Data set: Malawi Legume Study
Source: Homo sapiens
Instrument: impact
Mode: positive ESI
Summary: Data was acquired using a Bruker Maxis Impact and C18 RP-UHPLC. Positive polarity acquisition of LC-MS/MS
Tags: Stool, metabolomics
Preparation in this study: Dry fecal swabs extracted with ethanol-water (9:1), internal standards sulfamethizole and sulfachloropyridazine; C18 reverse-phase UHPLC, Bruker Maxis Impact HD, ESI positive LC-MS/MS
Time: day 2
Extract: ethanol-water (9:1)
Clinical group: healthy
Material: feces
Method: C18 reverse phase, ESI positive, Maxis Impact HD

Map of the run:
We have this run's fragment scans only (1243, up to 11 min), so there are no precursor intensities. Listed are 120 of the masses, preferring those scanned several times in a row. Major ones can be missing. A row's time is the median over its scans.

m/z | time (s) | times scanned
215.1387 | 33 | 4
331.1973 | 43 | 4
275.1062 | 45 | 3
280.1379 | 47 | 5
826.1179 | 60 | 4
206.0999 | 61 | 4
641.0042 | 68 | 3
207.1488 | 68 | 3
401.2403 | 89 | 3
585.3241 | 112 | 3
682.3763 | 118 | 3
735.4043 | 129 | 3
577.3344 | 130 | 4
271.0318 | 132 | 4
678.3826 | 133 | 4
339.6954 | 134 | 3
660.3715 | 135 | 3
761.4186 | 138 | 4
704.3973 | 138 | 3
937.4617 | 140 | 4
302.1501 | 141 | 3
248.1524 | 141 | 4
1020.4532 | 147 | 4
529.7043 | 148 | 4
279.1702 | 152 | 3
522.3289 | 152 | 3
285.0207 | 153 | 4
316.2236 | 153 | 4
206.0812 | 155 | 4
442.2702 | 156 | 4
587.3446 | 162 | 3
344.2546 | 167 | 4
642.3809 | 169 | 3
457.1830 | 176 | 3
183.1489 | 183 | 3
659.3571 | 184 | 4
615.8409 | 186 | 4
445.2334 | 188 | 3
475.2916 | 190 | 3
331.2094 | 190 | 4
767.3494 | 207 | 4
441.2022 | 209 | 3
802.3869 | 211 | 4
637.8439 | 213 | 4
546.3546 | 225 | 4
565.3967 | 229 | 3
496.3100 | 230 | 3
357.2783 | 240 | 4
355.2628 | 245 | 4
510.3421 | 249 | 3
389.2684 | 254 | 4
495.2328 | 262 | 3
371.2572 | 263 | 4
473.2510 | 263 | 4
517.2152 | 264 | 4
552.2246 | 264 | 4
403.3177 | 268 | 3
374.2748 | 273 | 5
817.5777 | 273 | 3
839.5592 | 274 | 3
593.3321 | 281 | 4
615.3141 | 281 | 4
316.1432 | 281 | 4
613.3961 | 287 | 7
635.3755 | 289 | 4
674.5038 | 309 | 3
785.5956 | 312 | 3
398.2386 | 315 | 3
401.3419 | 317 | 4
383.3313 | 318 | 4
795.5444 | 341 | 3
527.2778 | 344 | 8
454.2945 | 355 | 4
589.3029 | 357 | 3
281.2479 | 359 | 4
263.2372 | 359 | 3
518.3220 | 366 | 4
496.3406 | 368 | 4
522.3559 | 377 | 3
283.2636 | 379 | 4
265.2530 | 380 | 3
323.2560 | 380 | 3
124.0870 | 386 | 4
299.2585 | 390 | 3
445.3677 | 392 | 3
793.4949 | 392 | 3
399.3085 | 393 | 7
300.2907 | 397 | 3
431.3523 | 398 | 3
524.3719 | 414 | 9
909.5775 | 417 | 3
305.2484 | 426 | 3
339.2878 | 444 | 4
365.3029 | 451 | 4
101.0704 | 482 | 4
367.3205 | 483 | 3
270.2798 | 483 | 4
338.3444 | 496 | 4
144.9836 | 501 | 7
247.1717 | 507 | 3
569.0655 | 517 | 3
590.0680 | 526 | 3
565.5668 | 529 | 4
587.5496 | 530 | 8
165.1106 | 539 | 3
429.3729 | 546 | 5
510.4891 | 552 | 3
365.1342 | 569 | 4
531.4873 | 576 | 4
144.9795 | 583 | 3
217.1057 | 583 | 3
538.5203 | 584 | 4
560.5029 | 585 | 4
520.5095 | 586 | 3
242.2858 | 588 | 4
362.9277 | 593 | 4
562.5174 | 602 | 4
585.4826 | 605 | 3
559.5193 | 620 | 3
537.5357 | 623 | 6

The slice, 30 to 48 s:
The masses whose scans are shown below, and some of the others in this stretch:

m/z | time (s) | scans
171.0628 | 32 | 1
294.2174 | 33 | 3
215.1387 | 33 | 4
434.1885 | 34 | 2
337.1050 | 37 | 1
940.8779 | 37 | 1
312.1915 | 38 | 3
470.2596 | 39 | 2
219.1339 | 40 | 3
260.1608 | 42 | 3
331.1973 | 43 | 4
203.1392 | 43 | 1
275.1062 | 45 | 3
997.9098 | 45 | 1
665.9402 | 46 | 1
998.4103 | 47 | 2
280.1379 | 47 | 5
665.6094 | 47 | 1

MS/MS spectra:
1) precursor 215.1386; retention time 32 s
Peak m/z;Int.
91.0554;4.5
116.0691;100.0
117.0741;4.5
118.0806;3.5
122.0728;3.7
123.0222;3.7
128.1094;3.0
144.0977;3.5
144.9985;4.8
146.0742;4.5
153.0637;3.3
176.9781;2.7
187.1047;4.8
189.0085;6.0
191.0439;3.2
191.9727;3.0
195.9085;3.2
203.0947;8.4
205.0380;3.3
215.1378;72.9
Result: Ion formula C10H19N2O3+; adduct and structure open. A better scan would help confirm this.

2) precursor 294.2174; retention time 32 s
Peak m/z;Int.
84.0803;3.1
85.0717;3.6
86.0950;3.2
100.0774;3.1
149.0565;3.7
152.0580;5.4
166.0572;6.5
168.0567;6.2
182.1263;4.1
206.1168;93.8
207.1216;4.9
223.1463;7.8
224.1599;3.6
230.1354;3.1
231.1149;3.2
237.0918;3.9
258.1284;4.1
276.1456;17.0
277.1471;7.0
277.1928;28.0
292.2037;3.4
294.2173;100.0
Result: Likely formula C16H27N3O2 ([M+H]+, ion C16H28N3O2+). A better scan would help confirm this. (p = 0.87).
Possible structures for C16H27N3O2 [M+H]+ (probability): NCCCCNCCCNC(=O)CCc1ccc(O)cc1 (in silico) 14% | NCCCNCCCCNC(=O)CCc1ccc(O)cc1 (in silico) 4% | something else 82%
Peak formulas, by exact mass: 206.1168 = C12H16NO2+ | 294.2173 = C16H28N3O2+ (precursor)

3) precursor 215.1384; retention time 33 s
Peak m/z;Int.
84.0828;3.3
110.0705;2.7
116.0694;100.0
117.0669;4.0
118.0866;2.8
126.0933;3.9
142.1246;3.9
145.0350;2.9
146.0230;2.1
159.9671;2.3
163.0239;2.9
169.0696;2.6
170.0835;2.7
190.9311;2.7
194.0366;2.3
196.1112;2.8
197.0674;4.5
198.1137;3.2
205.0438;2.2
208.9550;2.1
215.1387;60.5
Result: Likely formula C10H18N2O3 ([M+H]+, ion C10H19N2O3+). (p = 0.92). Class: Carboxylic acids and derivatives. A better scan would help confirm this.
Peak formulas, by exact mass: 116.0694 = C5H10NO2+ | 215.1387 = C10H19N2O3+ (precursor)

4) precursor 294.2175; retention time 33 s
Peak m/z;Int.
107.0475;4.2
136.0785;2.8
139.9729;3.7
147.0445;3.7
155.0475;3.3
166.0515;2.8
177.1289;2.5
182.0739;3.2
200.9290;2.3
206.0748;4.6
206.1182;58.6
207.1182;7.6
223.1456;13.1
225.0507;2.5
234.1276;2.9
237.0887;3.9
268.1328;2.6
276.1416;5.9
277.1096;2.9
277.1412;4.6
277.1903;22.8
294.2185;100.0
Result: Best ion formula, uncertain: C16H28N3O2+. (p = 0.53).
Peak formulas, by exact mass: 147.0445 = C9H7O2+ | 206.1182 = C12H16NO2+ | 277.1903 = C16H25N2O2+ | 294.2185 = C16H28N3O2+ (precursor)

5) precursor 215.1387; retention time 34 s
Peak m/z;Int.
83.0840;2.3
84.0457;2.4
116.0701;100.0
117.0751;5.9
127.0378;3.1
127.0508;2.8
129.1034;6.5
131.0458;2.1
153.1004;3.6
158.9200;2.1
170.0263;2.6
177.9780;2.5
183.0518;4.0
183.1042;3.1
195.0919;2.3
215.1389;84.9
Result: Best ion formula, uncertain: C10H19N2O3+. (p = 0.58).
Possible structures for C10H18N2O3 [M+H]+ (probability): Valylproline, CC(C)C(N)C(=O)N1CCCC1C(=O)O 22% | something else 78%
Peak formulas, by exact mass: 116.0701 = C5H10NO2+ | 215.1389 = C10H19N2O3+ (precursor)

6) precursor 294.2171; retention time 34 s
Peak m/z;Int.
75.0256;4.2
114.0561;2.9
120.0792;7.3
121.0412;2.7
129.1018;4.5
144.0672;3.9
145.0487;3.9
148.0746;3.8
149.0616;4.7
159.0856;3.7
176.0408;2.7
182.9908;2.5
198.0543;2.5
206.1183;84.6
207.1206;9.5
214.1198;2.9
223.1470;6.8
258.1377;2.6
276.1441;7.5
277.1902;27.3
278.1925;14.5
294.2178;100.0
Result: Likely formula C16H27N3O2 ([M+H]+, ion C16H28N3O2+). A better scan would help confirm this. (p = 0.73).
Peak formulas, by exact mass: 129.1018 = C6H13N2O+ | 148.0746 = C9H10NO+ | 206.1183 = C12H16NO2+ | 277.1902 = C16H25N2O2+ | 294.2178 = C16H28N3O2+ (precursor)

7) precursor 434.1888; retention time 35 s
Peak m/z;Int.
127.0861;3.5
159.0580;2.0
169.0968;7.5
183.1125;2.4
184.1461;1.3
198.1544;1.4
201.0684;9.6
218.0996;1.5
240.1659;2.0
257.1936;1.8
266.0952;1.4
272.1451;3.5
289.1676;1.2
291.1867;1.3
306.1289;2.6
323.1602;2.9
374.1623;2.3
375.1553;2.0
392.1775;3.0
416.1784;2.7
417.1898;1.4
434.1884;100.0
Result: Best ion formula, uncertain: C17H32N5O4S2+. (p = 0.53).
Peak formulas, by exact mass: 127.0861 = C6H11N2O+ | 159.0580 = C6H11N2OS+ | 169.0968 = C8H13N2O2+ | 183.1125 = C9H15N2O2+ | 218.0996 = C13H16NS+ | 240.1659 = C7H22N5O4+ | 266.0952 = C12H16N3O2S+ | 289.1676 = C12H25N4O2S+ | 306.1289 = C12H24N3O2S2+ | 392.1775 = C15H30N5O3S2+ | 416.1784 = C17H30N5O3S2+ | 434.1884 = C17H32N5O4S2+ (precursor)

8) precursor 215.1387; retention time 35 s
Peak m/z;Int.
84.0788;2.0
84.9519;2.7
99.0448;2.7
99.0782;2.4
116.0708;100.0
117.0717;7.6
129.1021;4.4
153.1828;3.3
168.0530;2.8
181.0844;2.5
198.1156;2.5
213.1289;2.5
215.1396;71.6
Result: Likely formula C10H18N2O3 ([M+H]+, ion C10H19N2O3+). (p = 0.92). Class: Carboxylic acids and derivatives. A better scan would help confirm this.
Peak formulas, by exact mass: 116.0708 = C5H10NO2+ | 129.1021 = C6H13N2O+ | 215.1396 = C10H19N2O3+ (precursor)

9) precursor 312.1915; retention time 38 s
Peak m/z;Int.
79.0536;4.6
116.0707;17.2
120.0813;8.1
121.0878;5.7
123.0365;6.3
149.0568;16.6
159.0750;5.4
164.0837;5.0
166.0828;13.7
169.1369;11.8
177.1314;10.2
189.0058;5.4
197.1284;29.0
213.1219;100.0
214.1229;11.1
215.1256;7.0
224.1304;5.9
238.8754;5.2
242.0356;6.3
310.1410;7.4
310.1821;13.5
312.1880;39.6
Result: Tentatively Val-pro-pro, CC(C)C(N)C(=O)N1CCCC1C(=O)N1CCCC1C(=O)O or a related isomer (C15H25N3O4, [M+H]+). (p = 0.63).
Peak formulas, by exact mass: 79.0536 = C6H7+ | 116.0707 = C5H10NO2+ | 120.0813 = C8H10N+ | 166.0828 = C4H12N3O4+ | 197.1284 = C10H17N2O2+ | 213.1219 = C10H17N2O3+

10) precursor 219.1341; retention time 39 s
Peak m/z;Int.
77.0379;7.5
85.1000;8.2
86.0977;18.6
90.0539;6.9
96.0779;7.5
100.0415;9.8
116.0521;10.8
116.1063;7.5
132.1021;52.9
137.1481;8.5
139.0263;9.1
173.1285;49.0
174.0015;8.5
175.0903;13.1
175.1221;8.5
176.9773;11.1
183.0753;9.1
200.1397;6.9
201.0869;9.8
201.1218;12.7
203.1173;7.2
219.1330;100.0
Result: Tentatively Serylleucine, CC(C)CC(NC(=O)C(N)CO)C(=O)O or a related isomer (C9H18N2O4, [M+H]+).

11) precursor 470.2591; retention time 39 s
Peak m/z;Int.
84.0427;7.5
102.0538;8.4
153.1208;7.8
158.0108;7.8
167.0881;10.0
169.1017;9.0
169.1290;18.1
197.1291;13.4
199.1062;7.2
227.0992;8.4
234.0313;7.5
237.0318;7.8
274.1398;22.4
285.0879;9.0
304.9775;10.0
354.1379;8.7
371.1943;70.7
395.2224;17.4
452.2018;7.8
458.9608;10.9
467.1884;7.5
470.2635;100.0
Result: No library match. No formula scored well. Low-mass fragments fit 169.1017 C13H13+, 102.0538 C4H8NO2+.

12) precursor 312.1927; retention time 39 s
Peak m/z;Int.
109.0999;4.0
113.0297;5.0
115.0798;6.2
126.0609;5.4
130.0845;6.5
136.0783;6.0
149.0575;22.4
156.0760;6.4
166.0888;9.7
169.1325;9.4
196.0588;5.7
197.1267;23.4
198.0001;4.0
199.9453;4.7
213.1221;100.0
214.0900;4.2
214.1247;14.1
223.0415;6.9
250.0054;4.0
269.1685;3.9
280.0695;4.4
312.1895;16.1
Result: [M+H]+ of C15H25N3O4; probably Val-pro-pro, CC(C)C(N)C(=O)N1CCCC1C(=O)N1CCCC1C(=O)O or a near isomer. (p = 0.82).
Peak formulas, by exact mass: 109.0999 = C8H13+ | 149.0575 = C7H7N3O+• | 156.0760 = C6H10N3O2+ | 169.1325 = C9H17N2O+ | 196.0588 = C9H10NO4+ | 213.1221 = C10H17N2O3+ | 312.1895 = C15H26N3O4+ (precursor)

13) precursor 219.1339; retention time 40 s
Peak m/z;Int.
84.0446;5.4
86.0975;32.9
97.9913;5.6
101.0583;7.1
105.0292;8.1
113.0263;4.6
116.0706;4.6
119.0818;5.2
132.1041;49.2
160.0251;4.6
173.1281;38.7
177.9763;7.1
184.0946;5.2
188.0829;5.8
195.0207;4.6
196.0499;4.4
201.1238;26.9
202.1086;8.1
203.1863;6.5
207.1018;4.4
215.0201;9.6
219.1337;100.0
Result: Ion formula C9H19N2O4+; adduct and structure open.

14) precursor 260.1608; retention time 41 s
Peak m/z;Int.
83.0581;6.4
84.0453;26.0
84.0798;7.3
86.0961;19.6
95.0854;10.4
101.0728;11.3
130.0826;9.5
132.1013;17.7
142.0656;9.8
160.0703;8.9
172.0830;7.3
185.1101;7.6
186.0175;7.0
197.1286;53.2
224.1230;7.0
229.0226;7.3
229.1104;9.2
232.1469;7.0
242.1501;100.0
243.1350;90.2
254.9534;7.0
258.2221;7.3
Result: Likely formula C11H21N3O4 ([M+H]+, ion C11H22N3O4+). A better scan would help confirm this. (p = 0.76).
Peak formulas, by exact mass: 84.0798 = C5H10N+ | 86.0961 = C5H12N+ | 95.0854 = C7H11+ | 132.1013 = C6H14NO2+ | 142.0656 = C10H8N+ | 197.1286 = C10H17N2O2+ | 242.1501 = C11H20N3O3+

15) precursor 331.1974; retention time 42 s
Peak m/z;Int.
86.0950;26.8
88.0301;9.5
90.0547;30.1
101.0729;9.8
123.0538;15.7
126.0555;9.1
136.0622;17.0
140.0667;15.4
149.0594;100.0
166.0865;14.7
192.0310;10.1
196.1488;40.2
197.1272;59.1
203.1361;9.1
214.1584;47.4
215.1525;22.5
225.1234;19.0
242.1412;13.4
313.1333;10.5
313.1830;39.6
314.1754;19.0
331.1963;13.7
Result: Best ion formula, uncertain: C14H27N4O5+. (p = 0.77).
Possible structures for C14H26N4O5 [M+H]+ (probability): Gln-Ile-Ala, CCC(C)C(NC(=O)C(N)CCC(N)=O)C(=O)NC(C)C(=O)O 7% | Gln-Leu-Ala, CC(C)CC(NC(=O)C(N)CCC(N)=O)C(=O)NC(C)C(=O)O 7% | Ile-Gln-Ala, CCC(C)C(N)C(=O)NC(CCC(N)=O)C(=O)NC(C)C(=O)O 4% | something else 82%
Peak formulas, by exact mass: 90.0547 = C3H8NO2+ | 126.0555 = C6H8NO2+ | 136.0622 = C7H8N2O+• | 149.0594 = C9H9O2+ | 166.0865 = C9H12NO2+ | 197.1272 = C10H17N2O2+ | 225.1234 = C11H17N2O3+ | 331.1963 = C14H27N4O5+ (precursor)

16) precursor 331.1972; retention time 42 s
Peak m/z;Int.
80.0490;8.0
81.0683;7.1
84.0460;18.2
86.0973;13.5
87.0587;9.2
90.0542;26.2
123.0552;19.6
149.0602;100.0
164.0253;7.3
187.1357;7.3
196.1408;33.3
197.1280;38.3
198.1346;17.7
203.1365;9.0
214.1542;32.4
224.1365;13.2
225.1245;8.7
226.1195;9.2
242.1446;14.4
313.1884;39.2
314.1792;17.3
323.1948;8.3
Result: Likely formula C14H26N4O5 ([M+H]+, ion C14H27N4O5+). A better scan would help confirm this. (p = 0.88).
Possible structures for C14H26N4O5 [M+H]+ (probability): Gln-Leu-Ala, CC(C)CC(NC(=O)C(N)CCC(N)=O)C(=O)NC(C)C(=O)O 14% | Gln-Ile-Ala, CCC(C)C(NC(=O)C(N)CCC(N)=O)C(=O)NC(C)C(=O)O 5% | something else 81%
Peak formulas, by exact mass: 80.0490 = C5H6N+ | 90.0542 = C3H8NO2+ | 123.0552 = C6H7N2O+ | 149.0602 = C9H9O2+ | 197.1280 = C10H17N2O2+ | 214.1542 = C10H20N3O2+

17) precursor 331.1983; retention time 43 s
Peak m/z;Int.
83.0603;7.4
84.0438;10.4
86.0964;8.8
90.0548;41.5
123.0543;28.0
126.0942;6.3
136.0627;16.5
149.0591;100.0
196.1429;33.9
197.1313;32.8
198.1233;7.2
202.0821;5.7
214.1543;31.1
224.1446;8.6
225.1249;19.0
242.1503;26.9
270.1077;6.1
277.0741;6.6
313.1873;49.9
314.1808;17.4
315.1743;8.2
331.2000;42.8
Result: Likely formula C14H26N4O5 ([M+H]+, ion C14H27N4O5+). A better scan would help confirm this. (p = 0.88).
Possible structures for C14H26N4O5 [M+H]+ (probability): Gln-Leu-Ala, CC(C)CC(NC(=O)C(N)CCC(N)=O)C(=O)NC(C)C(=O)O 14% | Gln-Ile-Ala, CCC(C)C(NC(=O)C(N)CCC(N)=O)C(=O)NC(C)C(=O)O 5% | something else 81%
Peak formulas, by exact mass: 83.0603 = C4H7N2+ | 84.0438 = C4H6NO+ | 86.0964 = C5H12N+ | 90.0548 = C3H8NO2+ | 123.0543 = C6H7N2O+ | 136.0627 = C7H8N2O+• | 149.0591 = C9H9O2+ | 196.1429 = C10H18N3O+ | 198.1233 = C9H16N3O2+ | 202.0821 = C7H12N3O4+ | 214.1543 = C10H20N3O2+ | 242.1503 = C11H20N3O3+ | 313.1873 = C14H25N4O4+ | 331.2000 = C14H27N4O5+ (precursor)

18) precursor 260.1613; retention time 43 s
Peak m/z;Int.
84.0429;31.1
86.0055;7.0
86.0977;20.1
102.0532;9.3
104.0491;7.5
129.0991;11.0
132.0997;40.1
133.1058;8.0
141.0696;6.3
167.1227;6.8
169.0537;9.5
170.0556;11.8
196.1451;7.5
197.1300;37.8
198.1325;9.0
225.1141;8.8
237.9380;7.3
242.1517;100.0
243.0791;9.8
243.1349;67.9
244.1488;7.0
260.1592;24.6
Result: Ion formula C11H22N3O4+; adduct and structure open. A better scan would help confirm this.

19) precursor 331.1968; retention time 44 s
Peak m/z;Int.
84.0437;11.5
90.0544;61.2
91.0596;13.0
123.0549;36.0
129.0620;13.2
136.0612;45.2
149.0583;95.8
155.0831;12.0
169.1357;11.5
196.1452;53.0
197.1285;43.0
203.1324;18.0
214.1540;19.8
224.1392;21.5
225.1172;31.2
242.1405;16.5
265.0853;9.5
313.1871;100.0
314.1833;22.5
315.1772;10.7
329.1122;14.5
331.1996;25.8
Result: Likely formula C14H26N4O5 ([M+H]+, ion C14H27N4O5+). A better scan would help confirm this. (p = 0.88).
Possible structures for C14H26N4O5 [M+H]+ (probability): Gln-Leu-Ala, CC(C)CC(NC(=O)C(N)CCC(N)=O)C(=O)NC(C)C(=O)O 14% | Gln-Ile-Ala, CCC(C)C(NC(=O)C(N)CCC(N)=O)C(=O)NC(C)C(=O)O 5% | something else 81%
Peak formulas, by exact mass: 84.0437 = C4H6NO+ | 90.0544 = C3H8NO2+ | 123.0549 = C6H7N2O+ | 149.0583 = C7H7N3O+• | 197.1285 = C10H17N2O2+ | 214.1540 = C10H20N3O2+ | 224.1392 = C11H18N3O2+ | 313.1871 = C14H25N4O4+ | 315.1772 = C14H25N3O5+• | 331.1996 = C14H27N4O5+ (precursor)

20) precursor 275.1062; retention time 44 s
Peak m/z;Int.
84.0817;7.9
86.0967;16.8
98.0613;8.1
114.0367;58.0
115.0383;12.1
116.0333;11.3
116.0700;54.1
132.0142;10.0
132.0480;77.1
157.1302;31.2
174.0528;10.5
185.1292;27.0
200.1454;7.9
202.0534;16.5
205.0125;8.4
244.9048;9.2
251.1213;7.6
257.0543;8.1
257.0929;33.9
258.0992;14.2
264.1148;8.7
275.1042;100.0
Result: Likely formula C11H18N2O4S ([M+H]+, ion C11H19N2O4S+). (p = 0.89). Class: Carboxylic acids and derivatives. A better scan would help confirm this.
Peak formulas, by exact mass: 86.0967 = C5H12N+ | 114.0367 = C5H8NS+ | 116.0333 = C4H6NO3+ | 116.0700 = C5H10NO2+ | 132.0480 = C5H10NOS+ | 185.1292 = C9H17N2O2+ | 202.0534 = C8H12NO3S+ | 275.1042 = C11H19N2O4S+ (precursor)

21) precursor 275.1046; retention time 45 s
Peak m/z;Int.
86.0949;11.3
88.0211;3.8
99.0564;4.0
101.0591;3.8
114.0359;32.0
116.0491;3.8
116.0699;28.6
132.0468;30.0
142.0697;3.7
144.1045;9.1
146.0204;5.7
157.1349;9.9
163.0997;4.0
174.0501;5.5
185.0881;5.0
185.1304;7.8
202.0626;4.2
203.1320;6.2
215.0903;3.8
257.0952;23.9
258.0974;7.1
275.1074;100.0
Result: Best ion formula, uncertain: C11H19N2O4S+. A better scan would help confirm this.

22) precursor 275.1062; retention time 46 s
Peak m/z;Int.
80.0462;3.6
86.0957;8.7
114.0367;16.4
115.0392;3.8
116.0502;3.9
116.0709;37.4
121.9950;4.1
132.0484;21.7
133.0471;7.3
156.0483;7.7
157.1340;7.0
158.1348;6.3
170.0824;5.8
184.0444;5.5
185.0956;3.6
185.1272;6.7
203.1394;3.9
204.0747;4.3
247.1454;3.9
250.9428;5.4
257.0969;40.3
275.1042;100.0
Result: Likely formula C11H18N2O4S ([M+H]+, ion C11H19N2O4S+). (p = 0.88). Class: Carboxylic acids and derivatives. A better scan would help confirm this.
Peak formulas, by exact mass: 86.0957 = C5H12N+ | 114.0367 = C5H8NS+ | 116.0709 = C5H10NO2+ | 132.0484 = C5H10NOS+ | 156.0483 = C7H10NOS+ | 157.1340 = C8H17N2O+ | 170.0824 = C11H10N2+• | 185.1272 = C9H17N2O2+ | 203.1394 = C9H19N2O3+ | 275.1042 = C11H19N2O4S+ (precursor)

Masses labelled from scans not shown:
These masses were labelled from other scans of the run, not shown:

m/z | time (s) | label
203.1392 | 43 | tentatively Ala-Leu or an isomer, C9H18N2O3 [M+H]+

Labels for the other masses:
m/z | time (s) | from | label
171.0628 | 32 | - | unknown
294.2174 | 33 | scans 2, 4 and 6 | probably C16H27N3O2 [M+H]+
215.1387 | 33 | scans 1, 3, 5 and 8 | probably C10H18N2O3 [M+H]+
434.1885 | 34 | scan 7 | tentatively C17H32N5O4S2+
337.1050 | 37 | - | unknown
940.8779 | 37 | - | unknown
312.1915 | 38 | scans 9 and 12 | likely Val-pro-pro or an isomer, C15H25N3O4 [M+H]+
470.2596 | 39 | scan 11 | unknown
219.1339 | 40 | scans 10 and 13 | tentatively Serylleucine or an isomer, C9H18N2O4 [M+H]+
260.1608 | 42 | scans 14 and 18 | probably C11H21N3O4 [M+H]+
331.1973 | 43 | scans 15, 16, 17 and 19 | probably C14H26N4O5 [M+H]+
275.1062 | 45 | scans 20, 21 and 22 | probably C11H18N2O4S [M+H]+
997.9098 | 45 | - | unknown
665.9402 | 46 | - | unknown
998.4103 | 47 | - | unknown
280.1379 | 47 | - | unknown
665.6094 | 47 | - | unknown